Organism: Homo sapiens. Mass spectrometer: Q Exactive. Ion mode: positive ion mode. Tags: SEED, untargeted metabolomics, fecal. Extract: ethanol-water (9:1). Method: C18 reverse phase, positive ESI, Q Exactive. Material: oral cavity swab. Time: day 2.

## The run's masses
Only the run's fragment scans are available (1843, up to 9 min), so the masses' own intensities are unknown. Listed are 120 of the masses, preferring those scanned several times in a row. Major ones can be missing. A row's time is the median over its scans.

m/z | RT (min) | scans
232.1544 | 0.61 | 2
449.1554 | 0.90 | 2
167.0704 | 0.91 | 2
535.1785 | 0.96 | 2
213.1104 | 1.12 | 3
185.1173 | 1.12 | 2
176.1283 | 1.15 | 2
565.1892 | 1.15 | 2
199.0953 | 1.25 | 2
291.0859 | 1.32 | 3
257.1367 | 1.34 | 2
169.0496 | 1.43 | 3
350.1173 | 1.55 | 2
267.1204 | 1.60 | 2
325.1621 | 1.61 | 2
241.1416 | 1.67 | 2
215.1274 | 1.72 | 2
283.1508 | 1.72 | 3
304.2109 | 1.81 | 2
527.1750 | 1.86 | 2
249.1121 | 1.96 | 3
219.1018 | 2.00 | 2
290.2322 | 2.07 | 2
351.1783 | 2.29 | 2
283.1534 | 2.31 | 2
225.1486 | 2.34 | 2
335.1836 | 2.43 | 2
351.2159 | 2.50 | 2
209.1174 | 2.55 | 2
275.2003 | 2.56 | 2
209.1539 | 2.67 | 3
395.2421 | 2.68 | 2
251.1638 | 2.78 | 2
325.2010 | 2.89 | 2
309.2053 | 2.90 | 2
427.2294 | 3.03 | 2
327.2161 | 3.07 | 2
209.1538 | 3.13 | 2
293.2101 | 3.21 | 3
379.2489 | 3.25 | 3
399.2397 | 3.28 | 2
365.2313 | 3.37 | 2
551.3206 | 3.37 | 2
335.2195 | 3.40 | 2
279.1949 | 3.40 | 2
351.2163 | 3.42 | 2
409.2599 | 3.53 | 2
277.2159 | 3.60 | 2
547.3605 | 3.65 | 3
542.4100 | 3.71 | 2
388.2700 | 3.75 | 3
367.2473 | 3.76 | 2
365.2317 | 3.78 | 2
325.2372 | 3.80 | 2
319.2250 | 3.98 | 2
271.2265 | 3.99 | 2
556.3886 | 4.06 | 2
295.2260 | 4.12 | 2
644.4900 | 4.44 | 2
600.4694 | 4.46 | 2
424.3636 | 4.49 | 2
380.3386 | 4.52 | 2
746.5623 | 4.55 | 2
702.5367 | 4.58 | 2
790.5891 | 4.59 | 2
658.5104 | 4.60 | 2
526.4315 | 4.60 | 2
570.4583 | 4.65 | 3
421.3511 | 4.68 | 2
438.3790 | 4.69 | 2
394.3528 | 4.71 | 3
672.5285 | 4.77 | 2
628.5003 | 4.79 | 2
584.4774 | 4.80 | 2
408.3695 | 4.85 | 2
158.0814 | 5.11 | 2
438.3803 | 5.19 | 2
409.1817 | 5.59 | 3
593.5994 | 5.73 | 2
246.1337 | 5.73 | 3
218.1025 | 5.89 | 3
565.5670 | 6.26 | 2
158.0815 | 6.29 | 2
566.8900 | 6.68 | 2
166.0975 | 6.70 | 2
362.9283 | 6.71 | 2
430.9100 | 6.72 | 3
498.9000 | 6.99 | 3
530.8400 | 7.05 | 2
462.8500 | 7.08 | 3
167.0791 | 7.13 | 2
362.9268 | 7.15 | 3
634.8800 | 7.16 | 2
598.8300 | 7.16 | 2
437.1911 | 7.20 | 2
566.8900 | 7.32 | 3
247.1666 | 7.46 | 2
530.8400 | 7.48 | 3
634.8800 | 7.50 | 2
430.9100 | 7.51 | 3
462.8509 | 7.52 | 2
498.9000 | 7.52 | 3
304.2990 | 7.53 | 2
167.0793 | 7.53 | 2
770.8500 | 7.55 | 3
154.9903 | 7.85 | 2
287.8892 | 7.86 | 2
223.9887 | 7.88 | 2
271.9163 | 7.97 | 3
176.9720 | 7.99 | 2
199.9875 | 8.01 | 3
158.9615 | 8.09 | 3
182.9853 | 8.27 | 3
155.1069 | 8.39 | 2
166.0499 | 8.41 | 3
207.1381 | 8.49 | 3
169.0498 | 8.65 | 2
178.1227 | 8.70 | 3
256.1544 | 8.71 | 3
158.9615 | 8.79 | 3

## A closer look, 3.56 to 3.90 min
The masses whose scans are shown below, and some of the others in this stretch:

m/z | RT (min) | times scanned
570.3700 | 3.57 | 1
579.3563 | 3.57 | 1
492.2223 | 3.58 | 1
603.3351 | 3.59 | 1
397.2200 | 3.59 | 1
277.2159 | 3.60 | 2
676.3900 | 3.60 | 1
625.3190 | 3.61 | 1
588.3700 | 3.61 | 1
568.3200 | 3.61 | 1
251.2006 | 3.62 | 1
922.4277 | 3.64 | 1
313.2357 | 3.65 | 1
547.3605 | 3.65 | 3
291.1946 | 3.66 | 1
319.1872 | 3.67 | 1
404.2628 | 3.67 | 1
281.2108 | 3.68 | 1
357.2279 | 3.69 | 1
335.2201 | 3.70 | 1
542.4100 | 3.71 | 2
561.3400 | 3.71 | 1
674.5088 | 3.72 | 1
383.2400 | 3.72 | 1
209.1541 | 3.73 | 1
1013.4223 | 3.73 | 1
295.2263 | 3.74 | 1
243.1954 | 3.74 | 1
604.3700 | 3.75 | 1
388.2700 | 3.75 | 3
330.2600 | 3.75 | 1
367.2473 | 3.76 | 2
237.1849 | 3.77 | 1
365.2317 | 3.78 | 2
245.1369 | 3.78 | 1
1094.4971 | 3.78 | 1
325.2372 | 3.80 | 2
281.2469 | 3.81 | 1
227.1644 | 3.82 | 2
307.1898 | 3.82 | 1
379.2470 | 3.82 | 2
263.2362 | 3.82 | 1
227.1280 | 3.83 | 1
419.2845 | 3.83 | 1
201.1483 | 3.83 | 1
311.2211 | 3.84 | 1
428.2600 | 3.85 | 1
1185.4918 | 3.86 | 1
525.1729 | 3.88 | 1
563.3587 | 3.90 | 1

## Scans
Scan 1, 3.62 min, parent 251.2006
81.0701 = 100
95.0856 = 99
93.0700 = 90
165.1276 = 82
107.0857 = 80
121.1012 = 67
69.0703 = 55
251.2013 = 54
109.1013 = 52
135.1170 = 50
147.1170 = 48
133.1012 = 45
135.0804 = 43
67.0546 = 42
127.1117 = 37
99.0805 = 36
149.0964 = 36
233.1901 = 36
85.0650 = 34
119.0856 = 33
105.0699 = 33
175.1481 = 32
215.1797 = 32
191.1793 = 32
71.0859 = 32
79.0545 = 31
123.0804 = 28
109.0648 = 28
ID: Composition C16H27O2+; not identified further. Class: Fatty Acyls.
Fragment ions: m/z 67.0546 C5H7+; m/z 69.0703 C5H9+; m/z 71.0859 C5H11+; m/z 79.0545 C6H7+; m/z 81.0701 C6H9+; m/z 85.0650 C5H9O+; m/z 93.0700 C7H9+; m/z 95.0856 C7H11+; m/z 99.0805 C6H11O+; m/z 105.0699 C8H9+; m/z 107.0857 C8H11+; m/z 109.0648 C7H9O+; m/z 109.1013 C8H13+; m/z 119.0856 C9H11+; m/z 121.1012 C9H13+; m/z 127.1117 C8H15O+; m/z 133.1012 C10H13+; m/z 135.0804 C9H11O+; m/z 135.1170 C10H15+; m/z 147.1170 C11H15+; m/z 149.0964 C10H13O+; m/z 165.1276 C11H17O+ (C5H10O lost); m/z 175.1481 C13H19+ (C3H8O2 lost); m/z 191.1793 C14H23+ (C2H4O2 lost); m/z 215.1797 C16H23+ (2 H2O lost); m/z 233.1901 C16H25O+ (H2O lost); m/z 251.2013 precursor

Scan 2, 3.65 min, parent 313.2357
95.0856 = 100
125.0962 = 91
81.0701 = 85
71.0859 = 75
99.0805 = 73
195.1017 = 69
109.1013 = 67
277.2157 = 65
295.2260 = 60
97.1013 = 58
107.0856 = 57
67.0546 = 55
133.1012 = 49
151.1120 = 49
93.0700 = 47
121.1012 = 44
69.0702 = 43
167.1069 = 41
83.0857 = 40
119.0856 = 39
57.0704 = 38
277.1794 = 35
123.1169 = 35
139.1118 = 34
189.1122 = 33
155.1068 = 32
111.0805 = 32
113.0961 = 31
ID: Level 3: related to FA 18:3;O, with +H2O (+18.0106 Da). Ion formula C18H33O4+. The scaffold is a hypothesis.
Fragment ions: m/z 57.0704 C4H9+; m/z 67.0546 C5H7+; m/z 69.0702 C5H9+; m/z 71.0859 C5H11+; m/z 81.0701 C6H9+; m/z 83.0857 C6H11+; m/z 93.0700 C7H9+; m/z 95.0856 C7H11+; m/z 97.1013 C7H13+; m/z 99.0805 C6H11O+; m/z 107.0856 C8H11+; m/z 109.1013 C8H13+; m/z 111.0805 C7H11O+; m/z 113.0961 C7H13O+; m/z 119.0856 C9H11+; m/z 121.1012 C9H13+; m/z 123.1169 C9H15+; m/z 125.0962 C8H13O+; m/z 133.1012 C10H13+; m/z 139.1118 C9H15O+; m/z 151.1120 C10H15O+; m/z 155.1068 C9H15O2+; m/z 277.2157 C18H29O2+ (2 H2O lost); m/z 295.2260 C18H31O3+ (H2O lost)

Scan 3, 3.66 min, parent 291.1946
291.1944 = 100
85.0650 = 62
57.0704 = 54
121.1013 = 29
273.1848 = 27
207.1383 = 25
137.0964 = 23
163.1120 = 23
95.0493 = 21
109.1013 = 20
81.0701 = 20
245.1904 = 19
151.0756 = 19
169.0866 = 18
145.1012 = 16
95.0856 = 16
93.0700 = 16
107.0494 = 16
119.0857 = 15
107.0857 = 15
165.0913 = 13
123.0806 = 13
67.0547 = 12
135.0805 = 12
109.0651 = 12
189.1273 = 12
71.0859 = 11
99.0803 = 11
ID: Composition C18H27O3+; not identified further.
Fragment ions: m/z 57.0704 C4H9+; m/z 67.0547 C5H7+; m/z 71.0859 C5H11+; m/z 81.0701 C6H9+; m/z 85.0650 C5H9O+; m/z 93.0700 C7H9+; m/z 95.0493 C6H7O+; m/z 95.0856 C7H11+; m/z 99.0803 C6H11O+; m/z 107.0494 C7H7O+; m/z 107.0857 C8H11+; m/z 109.0651 C7H9O+; m/z 109.1013 C8H13+; m/z 119.0857 C9H11+; m/z 121.1013 C9H13+; m/z 135.0805 C9H11O+; m/z 137.0964 C9H13O+; m/z 145.1012 C11H13+; m/z 151.0756 C9H11O2+; m/z 163.1120 C11H15O+; m/z 165.0913 C10H13O2+; m/z 169.0866 C9H13O3+; m/z 189.1273 C13H17O+; m/z 207.1383 C13H19O2+ (C5H8O lost); m/z 245.1904 C17H25O+ (CH2O2 lost); m/z 273.1848 C18H25O2+ (H2O lost); m/z 291.1944 precursor

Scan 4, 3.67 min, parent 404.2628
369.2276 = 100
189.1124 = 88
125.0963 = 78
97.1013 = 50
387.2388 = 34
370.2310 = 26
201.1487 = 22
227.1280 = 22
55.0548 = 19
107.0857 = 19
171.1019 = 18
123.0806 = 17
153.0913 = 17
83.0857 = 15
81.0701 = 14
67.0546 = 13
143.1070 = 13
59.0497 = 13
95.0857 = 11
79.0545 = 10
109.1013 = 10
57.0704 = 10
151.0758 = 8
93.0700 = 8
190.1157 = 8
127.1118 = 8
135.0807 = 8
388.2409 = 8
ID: Likely formula C20H34O7 ([M+NH4]+, ion C20H38NO7+).
Fragment ions: m/z 55.0548 C4H7+; m/z 57.0704 C4H9+; m/z 59.0497 C3H7O+; m/z 67.0546 C5H7+; m/z 79.0545 C6H7+; m/z 81.0701 C6H9+; m/z 83.0857 C6H11+; m/z 93.0700 C7H9+; m/z 95.0857 C7H11+; m/z 97.1013 C7H13+; m/z 107.0857 C8H11+; m/z 109.1013 C8H13+; m/z 125.0963 C8H13O+; m/z 127.1118 C8H15O+; m/z 135.0807 C9H11O+; m/z 143.1070 C8H15O2+; m/z 151.0758 C9H11O2+; m/z 153.0913 C9H13O2+; m/z 171.1019 C9H15O3+; m/z 189.1124 C9H17O4+; m/z 201.1487 C11H21O3+; m/z 227.1280 C12H19O4+; m/z 369.2276 C20H33O6+ (H2O + NH3 lost); m/z 387.2388 C20H35O7+ (NH3 lost)

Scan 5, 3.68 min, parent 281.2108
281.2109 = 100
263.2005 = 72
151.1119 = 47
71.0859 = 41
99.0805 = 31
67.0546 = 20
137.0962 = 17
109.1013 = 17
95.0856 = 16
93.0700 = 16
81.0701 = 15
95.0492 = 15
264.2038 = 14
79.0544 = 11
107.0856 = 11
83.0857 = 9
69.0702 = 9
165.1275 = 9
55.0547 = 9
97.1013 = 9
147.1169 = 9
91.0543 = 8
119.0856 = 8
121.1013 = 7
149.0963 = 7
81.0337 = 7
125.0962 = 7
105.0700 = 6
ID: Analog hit: FA 18:3;O2 | [M+H-H2O]+ | delta -12.0000 | -C. That gives C17H29O3+. The link is tentative.
Fragment ions: m/z 55.0547 C4H7+; m/z 67.0546 C5H7+; m/z 69.0702 C5H9+; m/z 71.0859 C5H11+; m/z 79.0544 C6H7+; m/z 81.0337 C5H5O+; m/z 81.0701 C6H9+; m/z 83.0857 C6H11+; m/z 91.0543 C7H7+; m/z 93.0700 C7H9+; m/z 95.0492 C6H7O+; m/z 95.0856 C7H11+; m/z 97.1013 C7H13+; m/z 99.0805 C6H11O+; m/z 105.0700 C8H9+; m/z 107.0856 C8H11+; m/z 109.1013 C8H13+; m/z 119.0856 C9H11+; m/z 121.1013 C9H13+; m/z 125.0962 C8H13O+; m/z 137.0962 C9H13O+; m/z 147.1169 C11H15+; m/z 149.0963 C10H13O+; m/z 151.1119 C10H15O+; m/z 165.1275 C11H17O+; m/z 263.2005 C17H27O2+ (H2O lost); m/z 281.2109 precursor

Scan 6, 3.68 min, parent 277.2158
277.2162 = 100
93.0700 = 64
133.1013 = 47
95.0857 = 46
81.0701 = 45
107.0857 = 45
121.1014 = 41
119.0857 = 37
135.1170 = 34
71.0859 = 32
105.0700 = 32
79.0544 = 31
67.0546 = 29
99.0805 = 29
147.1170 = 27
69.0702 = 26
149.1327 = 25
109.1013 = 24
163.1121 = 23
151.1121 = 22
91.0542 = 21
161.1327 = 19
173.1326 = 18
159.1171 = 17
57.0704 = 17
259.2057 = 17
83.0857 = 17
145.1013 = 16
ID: Composition C18H29O2+; not identified further.
Fragment ions: m/z 57.0704 C4H9+; m/z 67.0546 C5H7+; m/z 69.0702 C5H9+; m/z 71.0859 C5H11+; m/z 79.0544 C6H7+; m/z 81.0701 C6H9+; m/z 83.0857 C6H11+; m/z 91.0542 C7H7+; m/z 93.0700 C7H9+; m/z 95.0857 C7H11+; m/z 99.0805 C6H11O+; m/z 105.0700 C8H9+; m/z 107.0857 C8H11+; m/z 109.1013 C8H13+; m/z 119.0857 C9H11+; m/z 121.1014 C9H13+; m/z 133.1013 C10H13+; m/z 135.1170 C10H15+; m/z 145.1013 C11H13+; m/z 147.1170 C11H15+; m/z 149.1327 C11H17+; m/z 151.1121 C10H15O+; m/z 159.1171 C12H15+; m/z 161.1327 C12H17+; m/z 163.1121 C11H15O+; m/z 173.1326 C13H17+; m/z 259.2057 C18H27O+ (H2O lost); m/z 277.2162 precursor

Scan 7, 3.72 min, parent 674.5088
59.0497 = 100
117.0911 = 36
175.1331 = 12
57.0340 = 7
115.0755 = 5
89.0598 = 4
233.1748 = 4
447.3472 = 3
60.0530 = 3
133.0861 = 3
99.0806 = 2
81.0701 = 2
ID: C33H68O12, seen as [M+NH4]+; assigned to PPG (11), CC(O)COC(C)COC(C)COC(C)COC(C)COC(C)COC(C)COC(C)COC(C)COC(C)COC(C)CO. Class: Organooxygen compounds.
Chance of each structure for C33H68O12 [M+NH4]+: PPG (11), CC(O)COC(C)COC(C)COC(C)COC(C)COC(C)COC(C)COC(C)COC(C)COC(C)COC(C)CO, p=94%; other, p=6%
Fragment ions: m/z 57.0340 C3H5O+; m/z 59.0497 C3H7O+; m/z 89.0598 C4H9O2+ (piece *COC(C)CO); m/z 115.0755 C6H11O2+; m/z 117.0911 C6H13O2+; m/z 175.1331 C9H19O3+

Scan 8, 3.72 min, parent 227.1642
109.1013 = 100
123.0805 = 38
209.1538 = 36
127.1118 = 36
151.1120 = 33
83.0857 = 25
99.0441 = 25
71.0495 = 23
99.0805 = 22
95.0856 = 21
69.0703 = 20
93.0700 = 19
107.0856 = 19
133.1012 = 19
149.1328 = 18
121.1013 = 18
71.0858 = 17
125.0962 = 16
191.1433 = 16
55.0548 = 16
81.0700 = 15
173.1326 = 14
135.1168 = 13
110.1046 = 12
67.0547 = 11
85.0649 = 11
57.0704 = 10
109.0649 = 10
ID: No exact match. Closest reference: 7-methylidene-10-oxo-4-propan-2-ylundec-5-enoic acid, C=C(C=CC(CCC(=O)O)C(C)C)CCC(C)=O ([M+H]+ 253.1798), shifted by -26.0157 (-C2H2). Formula C13H22O3, [M+H]+. Treat the relationship as a lead only.
Fragment ions: m/z 55.0548 C4H7+; m/z 57.0704 C4H9+; m/z 67.0547 C5H7+; m/z 69.0703 C5H9+; m/z 71.0495 C4H7O+; m/z 81.0700 C6H9+; m/z 83.0857 C6H11+; m/z 85.0649 C5H9O+; m/z 93.0700 C7H9+; m/z 95.0856 C7H11+; m/z 99.0441 C5H7O2+; m/z 107.0856 C8H11+; m/z 109.0649 C7H9O+; m/z 109.1013 C8H13+; m/z 121.1013 C9H13+; m/z 127.1118 C8H15O+; m/z 133.1012 C10H13+; m/z 135.1168 C10H15+ (C3H8O3 lost); m/z 149.1328 C11H17+ (C2H6O3 lost); m/z 151.1120 C10H15O+ (C3H8O2 lost); m/z 173.1326 C13H17+ (3 H2O lost); m/z 191.1433 C13H19O+ (2 H2O lost); m/z 209.1538 C13H21O2+ (H2O lost)

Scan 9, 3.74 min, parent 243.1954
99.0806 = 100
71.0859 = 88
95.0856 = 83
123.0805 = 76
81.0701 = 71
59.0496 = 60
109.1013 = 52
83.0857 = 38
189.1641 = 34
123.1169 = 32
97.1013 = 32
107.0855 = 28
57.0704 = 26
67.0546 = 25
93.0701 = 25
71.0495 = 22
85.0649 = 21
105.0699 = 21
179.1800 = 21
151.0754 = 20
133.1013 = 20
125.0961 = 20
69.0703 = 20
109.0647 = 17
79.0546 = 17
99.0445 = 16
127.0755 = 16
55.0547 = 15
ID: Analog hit: 16-hydroxypalmitic acid | O=C(O)CCCCCCCCCCCCCCCO | [M+H]+ | delta -30.0470 | -C2H6. So [M+H]+ of C14H26O3. The formula is firmer than the structure.
Fragment ions: m/z 55.0547 C4H7+; m/z 57.0704 C4H9+; m/z 67.0546 C5H7+; m/z 69.0703 C5H9+; m/z 71.0859 C5H11+; m/z 79.0546 C6H7+; m/z 81.0701 C6H9+; m/z 83.0857 C6H11+; m/z 85.0649 C5H9O+; m/z 93.0701 C7H9+; m/z 95.0856 C7H11+; m/z 97.1013 C7H13+; m/z 99.0445 C5H7O2+; m/z 99.0806 C6H11O+; m/z 105.0699 C8H9+; m/z 107.0855 C8H11+; m/z 109.0647 C7H9O+; m/z 109.1013 C8H13+; m/z 123.1169 C9H15+; m/z 125.0961 C8H13O+; m/z 127.0755 C7H11O2+; m/z 133.1013 C10H13+; m/z 189.1641 C14H21+ (3 H2O lost)

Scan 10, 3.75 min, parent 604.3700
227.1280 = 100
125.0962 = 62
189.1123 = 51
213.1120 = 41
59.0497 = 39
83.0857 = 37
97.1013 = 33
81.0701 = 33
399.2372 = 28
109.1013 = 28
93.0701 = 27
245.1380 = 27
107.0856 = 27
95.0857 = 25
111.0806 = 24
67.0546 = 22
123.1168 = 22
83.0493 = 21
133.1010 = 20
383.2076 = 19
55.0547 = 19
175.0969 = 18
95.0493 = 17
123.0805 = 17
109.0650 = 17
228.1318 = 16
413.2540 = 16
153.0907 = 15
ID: Likely formula C30H50O11 ([M+NH4]+, ion C30H54NO11+). Class: Glycerolipids.
Fragment ions: m/z 55.0547 C4H7+; m/z 59.0497 C3H7O+; m/z 67.0546 C5H7+; m/z 81.0701 C6H9+; m/z 83.0493 C5H7O+; m/z 83.0857 C6H11+; m/z 93.0701 C7H9+; m/z 95.0493 C6H7O+; m/z 95.0857 C7H11+; m/z 97.1013 C7H13+; m/z 107.0856 C8H11+; m/z 109.0650 C7H9O+; m/z 109.1013 C8H13+; m/z 111.0806 C7H11O+; m/z 123.1168 C9H15+; m/z 125.0962 C8H13O+; m/z 133.1010 C10H13+; m/z 153.0907 C9H13O2+; m/z 175.0969 C8H15O4+; m/z 189.1123 C9H17O4+; m/z 213.1120 C11H17O4+; m/z 227.1280 C12H19O4+; m/z 245.1380 C12H21O5+; m/z 383.2076 C20H31O7+; m/z 399.2372 C21H35O7+; m/z 413.2540 C22H37O7+

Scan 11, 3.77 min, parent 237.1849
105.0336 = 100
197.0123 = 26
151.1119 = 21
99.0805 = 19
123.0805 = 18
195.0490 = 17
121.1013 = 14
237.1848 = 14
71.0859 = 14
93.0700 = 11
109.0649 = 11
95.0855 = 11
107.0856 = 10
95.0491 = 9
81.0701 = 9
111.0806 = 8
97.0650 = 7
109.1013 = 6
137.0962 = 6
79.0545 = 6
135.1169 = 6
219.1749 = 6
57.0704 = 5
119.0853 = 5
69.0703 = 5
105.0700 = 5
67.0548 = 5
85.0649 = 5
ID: Likely formula C15H24O2 ([M+H]+, ion C15H25O2+).
Fragment ions: m/z 57.0704 C4H9+; m/z 67.0548 C5H7+; m/z 69.0703 C5H9+; m/z 71.0859 C5H11+; m/z 79.0545 C6H7+; m/z 81.0701 C6H9+; m/z 85.0649 C5H9O+; m/z 93.0700 C7H9+; m/z 95.0491 C6H7O+; m/z 95.0855 C7H11+; m/z 97.0650 C6H9O+; m/z 99.0805 C6H11O+; m/z 105.0336 C7H5O+; m/z 105.0700 C8H9+; m/z 107.0856 C8H11+; m/z 109.0649 C7H9O+; m/z 109.1013 C8H13+; m/z 111.0806 C7H11O+; m/z 119.0853 C9H11+; m/z 121.1013 C9H13+; m/z 135.1169 C10H15+; m/z 137.0962 C9H13O+; m/z 151.1119 C10H15O+ (C5H10O lost); m/z 219.1749 C15H23O+ (H2O lost); m/z 237.1848 precursor

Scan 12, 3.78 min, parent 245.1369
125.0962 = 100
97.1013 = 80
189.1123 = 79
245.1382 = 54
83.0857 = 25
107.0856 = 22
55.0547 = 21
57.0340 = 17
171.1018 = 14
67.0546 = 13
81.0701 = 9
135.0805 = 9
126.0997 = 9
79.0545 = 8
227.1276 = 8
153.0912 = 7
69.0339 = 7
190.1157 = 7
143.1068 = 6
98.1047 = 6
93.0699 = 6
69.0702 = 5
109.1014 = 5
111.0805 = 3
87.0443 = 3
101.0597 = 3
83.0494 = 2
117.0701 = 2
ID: Composition C12H21O5+; not identified further.
Fragment ions: m/z 55.0547 C4H7+; m/z 57.0340 C3H5O+; m/z 67.0546 C5H7+; m/z 69.0339 C4H5O+; m/z 69.0702 C5H9+; m/z 79.0545 C6H7+; m/z 81.0701 C6H9+; m/z 83.0857 C6H11+; m/z 93.0699 C7H9+; m/z 97.1013 C7H13+; m/z 107.0856 C8H11+; m/z 109.1014 C8H13+; m/z 125.0962 C8H13O+; m/z 135.0805 C9H11O+; m/z 143.1068 C8H15O2+; m/z 153.0912 C9H13O2+ (C3H8O3 lost); m/z 171.1018 C9H15O3+ (C3H6O2 lost); m/z 189.1123 C9H17O4+ (C3H4O lost); m/z 227.1276 C12H19O4+ (H2O lost); m/z 245.1382 precursor

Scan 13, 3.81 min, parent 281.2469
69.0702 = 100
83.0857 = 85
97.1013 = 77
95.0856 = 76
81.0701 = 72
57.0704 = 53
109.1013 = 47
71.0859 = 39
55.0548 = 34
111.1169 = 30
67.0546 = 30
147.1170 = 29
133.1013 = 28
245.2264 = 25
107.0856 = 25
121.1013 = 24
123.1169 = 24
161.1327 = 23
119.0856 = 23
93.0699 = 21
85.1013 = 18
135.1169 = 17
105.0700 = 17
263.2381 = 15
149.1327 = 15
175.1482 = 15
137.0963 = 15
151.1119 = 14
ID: Composition C18H33O2+; not identified further. Class: Fatty Acyls.
Fragment ions: m/z 55.0548 C4H7+; m/z 57.0704 C4H9+; m/z 67.0546 C5H7+; m/z 69.0702 C5H9+; m/z 71.0859 C5H11+; m/z 81.0701 C6H9+; m/z 83.0857 C6H11+; m/z 85.1013 C6H13+; m/z 93.0699 C7H9+; m/z 95.0856 C7H11+; m/z 97.1013 C7H13+; m/z 105.0700 C8H9+; m/z 107.0856 C8H11+; m/z 109.1013 C8H13+; m/z 111.1169 C8H15+; m/z 119.0856 C9H11+; m/z 121.1013 C9H13+; m/z 123.1169 C9H15+; m/z 133.1013 C10H13+; m/z 135.1169 C10H15+; m/z 137.0963 C9H13O+; m/z 147.1170 C11H15+; m/z 149.1327 C11H17+; m/z 151.1119 C10H15O+; m/z 245.2264 C18H29+ (2 H2O lost); m/z 263.2381 C18H31O+ (H2O lost)

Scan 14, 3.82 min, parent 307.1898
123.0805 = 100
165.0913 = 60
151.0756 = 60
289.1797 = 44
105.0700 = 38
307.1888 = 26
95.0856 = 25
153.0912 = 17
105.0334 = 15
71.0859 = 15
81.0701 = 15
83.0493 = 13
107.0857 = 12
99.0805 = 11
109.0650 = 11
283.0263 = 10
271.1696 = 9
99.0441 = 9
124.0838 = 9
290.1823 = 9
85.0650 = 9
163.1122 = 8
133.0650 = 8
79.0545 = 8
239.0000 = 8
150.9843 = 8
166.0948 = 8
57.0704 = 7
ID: Composition C18H27O4+; not identified further.
Fragment ions: m/z 57.0704 C4H9+; m/z 71.0859 C5H11+; m/z 79.0545 C6H7+; m/z 81.0701 C6H9+; m/z 83.0493 C5H7O+; m/z 85.0650 C5H9O+; m/z 95.0856 C7H11+; m/z 99.0441 C5H7O2+; m/z 99.0805 C6H11O+; m/z 105.0334 C7H5O+; m/z 105.0700 C8H9+; m/z 107.0857 C8H11+; m/z 109.0650 C7H9O+; m/z 133.0650 C9H9O+; m/z 151.0756 C9H11O2+; m/z 153.0912 C9H13O2+; m/z 163.1122 C11H15O+; m/z 165.0913 C10H13O2+; m/z 271.1696 C18H23O2+ (2 H2O lost); m/z 289.1797 C18H25O3+ (H2O lost); m/z 307.1888 precursor

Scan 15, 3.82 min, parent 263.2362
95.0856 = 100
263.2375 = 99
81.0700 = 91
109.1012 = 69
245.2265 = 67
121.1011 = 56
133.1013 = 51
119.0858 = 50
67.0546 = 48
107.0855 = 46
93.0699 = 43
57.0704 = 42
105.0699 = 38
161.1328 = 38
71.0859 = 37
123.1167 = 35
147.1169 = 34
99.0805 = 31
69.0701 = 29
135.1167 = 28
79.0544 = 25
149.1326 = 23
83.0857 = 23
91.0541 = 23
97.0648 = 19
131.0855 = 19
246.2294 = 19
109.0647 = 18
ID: Composition C18H31O+; not identified further. Class: Fatty Acyls.
Fragment ions: m/z 57.0704 C4H9+; m/z 67.0546 C5H7+; m/z 69.0701 C5H9+; m/z 71.0859 C5H11+; m/z 79.0544 C6H7+; m/z 81.0700 C6H9+; m/z 83.0857 C6H11+; m/z 91.0541 C7H7+; m/z 93.0699 C7H9+; m/z 95.0856 C7H11+; m/z 97.0648 C6H9O+; m/z 99.0805 C6H11O+; m/z 105.0699 C8H9+; m/z 107.0855 C8H11+; m/z 109.0647 C7H9O+; m/z 109.1012 C8H13+; m/z 119.0858 C9H11+; m/z 121.1011 C9H13+; m/z 123.1167 C9H15+; m/z 131.0855 C10H11+; m/z 133.1013 C10H13+; m/z 135.1167 C10H15+; m/z 147.1169 C11H15+; m/z 149.1326 C11H17+; m/z 161.1328 C12H17+; m/z 245.2265 C18H29+ (H2O lost); m/z 263.2375 precursor

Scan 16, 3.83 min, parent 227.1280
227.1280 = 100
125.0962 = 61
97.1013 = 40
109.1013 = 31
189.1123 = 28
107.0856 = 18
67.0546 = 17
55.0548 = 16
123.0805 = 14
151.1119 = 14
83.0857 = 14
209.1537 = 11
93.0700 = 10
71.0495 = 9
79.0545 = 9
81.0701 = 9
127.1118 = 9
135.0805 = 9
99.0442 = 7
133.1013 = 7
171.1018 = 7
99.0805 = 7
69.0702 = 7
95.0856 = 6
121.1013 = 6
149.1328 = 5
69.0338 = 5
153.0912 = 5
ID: Composition C12H19O4+; not identified further. May be an in-source fragment.
Fragment ions: m/z 55.0548 C4H7+; m/z 67.0546 C5H7+; m/z 69.0338 C4H5O+; m/z 69.0702 C5H9+; m/z 71.0495 C4H7O+; m/z 79.0545 C6H7+; m/z 81.0701 C6H9+; m/z 83.0857 C6H11+; m/z 93.0700 C7H9+; m/z 95.0856 C7H11+; m/z 97.1013 C7H13+; m/z 99.0442 C5H7O2+; m/z 99.0805 C6H11O+; m/z 107.0856 C8H11+; m/z 109.1013 C8H13+; m/z 121.1013 C9H13+; m/z 125.0962 C8H13O+; m/z 127.1118 C8H15O+; m/z 133.1013 C10H13+ (C2H6O4 lost); m/z 135.0805 C9H11O+ (C3H8O3 lost); m/z 149.1328 C11H17+ (CH2O4 lost); m/z 151.1119 C10H15O+ (C2H4O3 lost); m/z 153.0912 C9H13O2+ (C3H6O2 lost); m/z 171.1018 C9H15O3+ (C3H4O lost); m/z 189.1123 C9H17O4+ (C3H2 lost); m/z 227.1280 precursor

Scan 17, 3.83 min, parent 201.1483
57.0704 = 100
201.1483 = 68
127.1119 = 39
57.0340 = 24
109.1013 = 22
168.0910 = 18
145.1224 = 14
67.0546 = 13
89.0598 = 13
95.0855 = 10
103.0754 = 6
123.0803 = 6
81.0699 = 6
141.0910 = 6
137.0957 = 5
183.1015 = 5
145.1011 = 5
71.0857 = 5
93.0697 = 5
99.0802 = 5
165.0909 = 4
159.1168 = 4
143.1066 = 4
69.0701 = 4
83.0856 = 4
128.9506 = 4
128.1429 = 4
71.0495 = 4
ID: Composition C11H21O3+; not identified further.
Fragment ions: m/z 57.0340 C3H5O+; m/z 57.0704 C4H9+; m/z 67.0546 C5H7+; m/z 71.0857 C5H11+; m/z 81.0699 C6H9+; m/z 93.0697 C7H9+; m/z 95.0855 C7H11+; m/z 99.0802 C6H11O+; m/z 103.0754 C5H11O2+ (C6H10O lost); m/z 109.1013 C8H13+ (C3H8O3 lost); m/z 127.1119 C8H15O+ (C3H6O2 lost); m/z 137.0957 C9H13O+; m/z 141.0910 C8H13O2+ (C3H8O lost); m/z 143.1066 C8H15O2+ (C3H6O lost); m/z 145.1224 C8H17O2+ (C3H4O lost); m/z 201.1483 precursor

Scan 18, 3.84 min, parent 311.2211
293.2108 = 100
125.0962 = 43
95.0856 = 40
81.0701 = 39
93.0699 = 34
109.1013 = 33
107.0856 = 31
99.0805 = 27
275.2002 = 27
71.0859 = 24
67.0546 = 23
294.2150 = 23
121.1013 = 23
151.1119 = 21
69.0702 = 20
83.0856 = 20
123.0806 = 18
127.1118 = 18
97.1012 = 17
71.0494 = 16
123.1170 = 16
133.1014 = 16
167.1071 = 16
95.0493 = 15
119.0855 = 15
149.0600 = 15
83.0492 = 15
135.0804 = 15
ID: Composition C18H31O4+; not identified further.
Fragment ions: m/z 67.0546 C5H7+; m/z 69.0702 C5H9+; m/z 71.0494 C4H7O+; m/z 71.0859 C5H11+; m/z 81.0701 C6H9+; m/z 83.0492 C5H7O+; m/z 83.0856 C6H11+; m/z 93.0699 C7H9+; m/z 95.0493 C6H7O+; m/z 95.0856 C7H11+; m/z 97.1012 C7H13+; m/z 99.0805 C6H11O+; m/z 107.0856 C8H11+; m/z 109.1013 C8H13+; m/z 119.0855 C9H11+; m/z 121.1013 C9H13+; m/z 123.1170 C9H15+; m/z 125.0962 C8H13O+; m/z 127.1118 C8H15O+; m/z 133.1014 C10H13+; m/z 135.0804 C9H11O+; m/z 149.0600 C9H9O2+; m/z 151.1119 C10H15O+; m/z 167.1071 C10H15O2+; m/z 275.2002 C18H27O2+ (2 H2O lost); m/z 293.2108 C18H29O3+ (H2O lost)

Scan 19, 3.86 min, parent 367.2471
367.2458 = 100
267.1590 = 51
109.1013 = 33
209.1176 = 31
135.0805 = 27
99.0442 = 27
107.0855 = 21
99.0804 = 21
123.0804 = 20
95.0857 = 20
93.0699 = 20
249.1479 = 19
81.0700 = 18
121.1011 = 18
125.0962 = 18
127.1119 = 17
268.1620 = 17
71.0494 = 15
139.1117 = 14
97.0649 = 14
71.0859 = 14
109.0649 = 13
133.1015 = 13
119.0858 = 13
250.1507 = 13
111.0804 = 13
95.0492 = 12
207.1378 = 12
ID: Best ion formula, uncertain: C21H35O5+.
Fragment ions: m/z 71.0494 C4H7O+; m/z 71.0859 C5H11+; m/z 81.0700 C6H9+; m/z 93.0699 C7H9+; m/z 95.0492 C6H7O+; m/z 95.0857 C7H11+; m/z 97.0649 C6H9O+; m/z 99.0442 C5H7O2+; m/z 99.0804 C6H11O+; m/z 107.0855 C8H11+; m/z 109.0649 C7H9O+; m/z 109.1013 C8H13+; m/z 111.0804 C7H11O+; m/z 119.0858 C9H11+; m/z 121.1011 C9H13+; m/z 125.0962 C8H13O+; m/z 127.1119 C8H15O+; m/z 133.1015 C10H13+; m/z 135.0805 C9H11O+; m/z 139.1117 C9H15O+; m/z 207.1378 C13H19O2+; m/z 209.1176 C12H17O3+; m/z 249.1479 C15H21O3+; m/z 267.1590 C15H23O4+; m/z 367.2458 precursor

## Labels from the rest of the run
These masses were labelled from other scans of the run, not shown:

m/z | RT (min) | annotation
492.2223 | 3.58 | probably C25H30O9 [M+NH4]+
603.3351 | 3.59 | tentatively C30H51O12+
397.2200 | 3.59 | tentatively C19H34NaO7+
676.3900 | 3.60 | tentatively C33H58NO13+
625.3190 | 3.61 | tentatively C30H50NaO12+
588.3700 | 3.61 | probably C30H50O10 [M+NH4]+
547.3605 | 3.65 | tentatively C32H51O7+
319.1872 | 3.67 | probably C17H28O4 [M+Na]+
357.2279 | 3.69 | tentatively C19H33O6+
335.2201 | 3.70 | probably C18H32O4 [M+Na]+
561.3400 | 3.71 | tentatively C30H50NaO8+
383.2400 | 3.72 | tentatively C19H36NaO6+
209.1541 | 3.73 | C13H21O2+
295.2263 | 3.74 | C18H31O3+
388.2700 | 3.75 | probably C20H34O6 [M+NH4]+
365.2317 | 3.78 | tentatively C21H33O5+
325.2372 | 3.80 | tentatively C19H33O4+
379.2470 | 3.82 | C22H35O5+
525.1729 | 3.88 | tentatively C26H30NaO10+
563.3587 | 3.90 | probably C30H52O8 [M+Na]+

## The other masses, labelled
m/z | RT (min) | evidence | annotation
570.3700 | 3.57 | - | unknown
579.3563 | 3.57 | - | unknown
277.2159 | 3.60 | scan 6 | C18H29O2+
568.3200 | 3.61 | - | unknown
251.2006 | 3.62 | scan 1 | C16H27O2+
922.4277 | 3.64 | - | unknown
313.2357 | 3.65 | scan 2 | C18H33O4+
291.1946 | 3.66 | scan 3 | C18H27O3+
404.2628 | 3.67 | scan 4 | probably C20H34O7 [M+NH4]+
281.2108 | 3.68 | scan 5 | C17H29O3+
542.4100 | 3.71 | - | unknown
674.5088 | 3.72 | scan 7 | PPG (11), C33H68O12 [M+NH4]+, usually a lab contaminant
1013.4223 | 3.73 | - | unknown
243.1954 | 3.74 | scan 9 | probably C14H26O3 [M+H]+
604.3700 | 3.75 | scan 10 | probably C30H50O11 [M+NH4]+
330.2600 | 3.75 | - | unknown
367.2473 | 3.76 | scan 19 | tentatively C21H35O5+
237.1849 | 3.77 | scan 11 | probably C15H24O2 [M+H]+
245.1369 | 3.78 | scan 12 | C12H21O5+
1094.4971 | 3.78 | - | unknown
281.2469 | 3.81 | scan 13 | C18H33O2+
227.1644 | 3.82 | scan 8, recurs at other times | probably C13H22O3 [M+H]+ (perhaps background, or a peak's tail)
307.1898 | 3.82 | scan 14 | C18H27O4+
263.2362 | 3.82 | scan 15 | C18H31O+
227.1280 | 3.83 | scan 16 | C12H19O4+
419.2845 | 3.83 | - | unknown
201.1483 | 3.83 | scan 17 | C11H21O3+
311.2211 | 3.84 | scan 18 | C18H31O4+
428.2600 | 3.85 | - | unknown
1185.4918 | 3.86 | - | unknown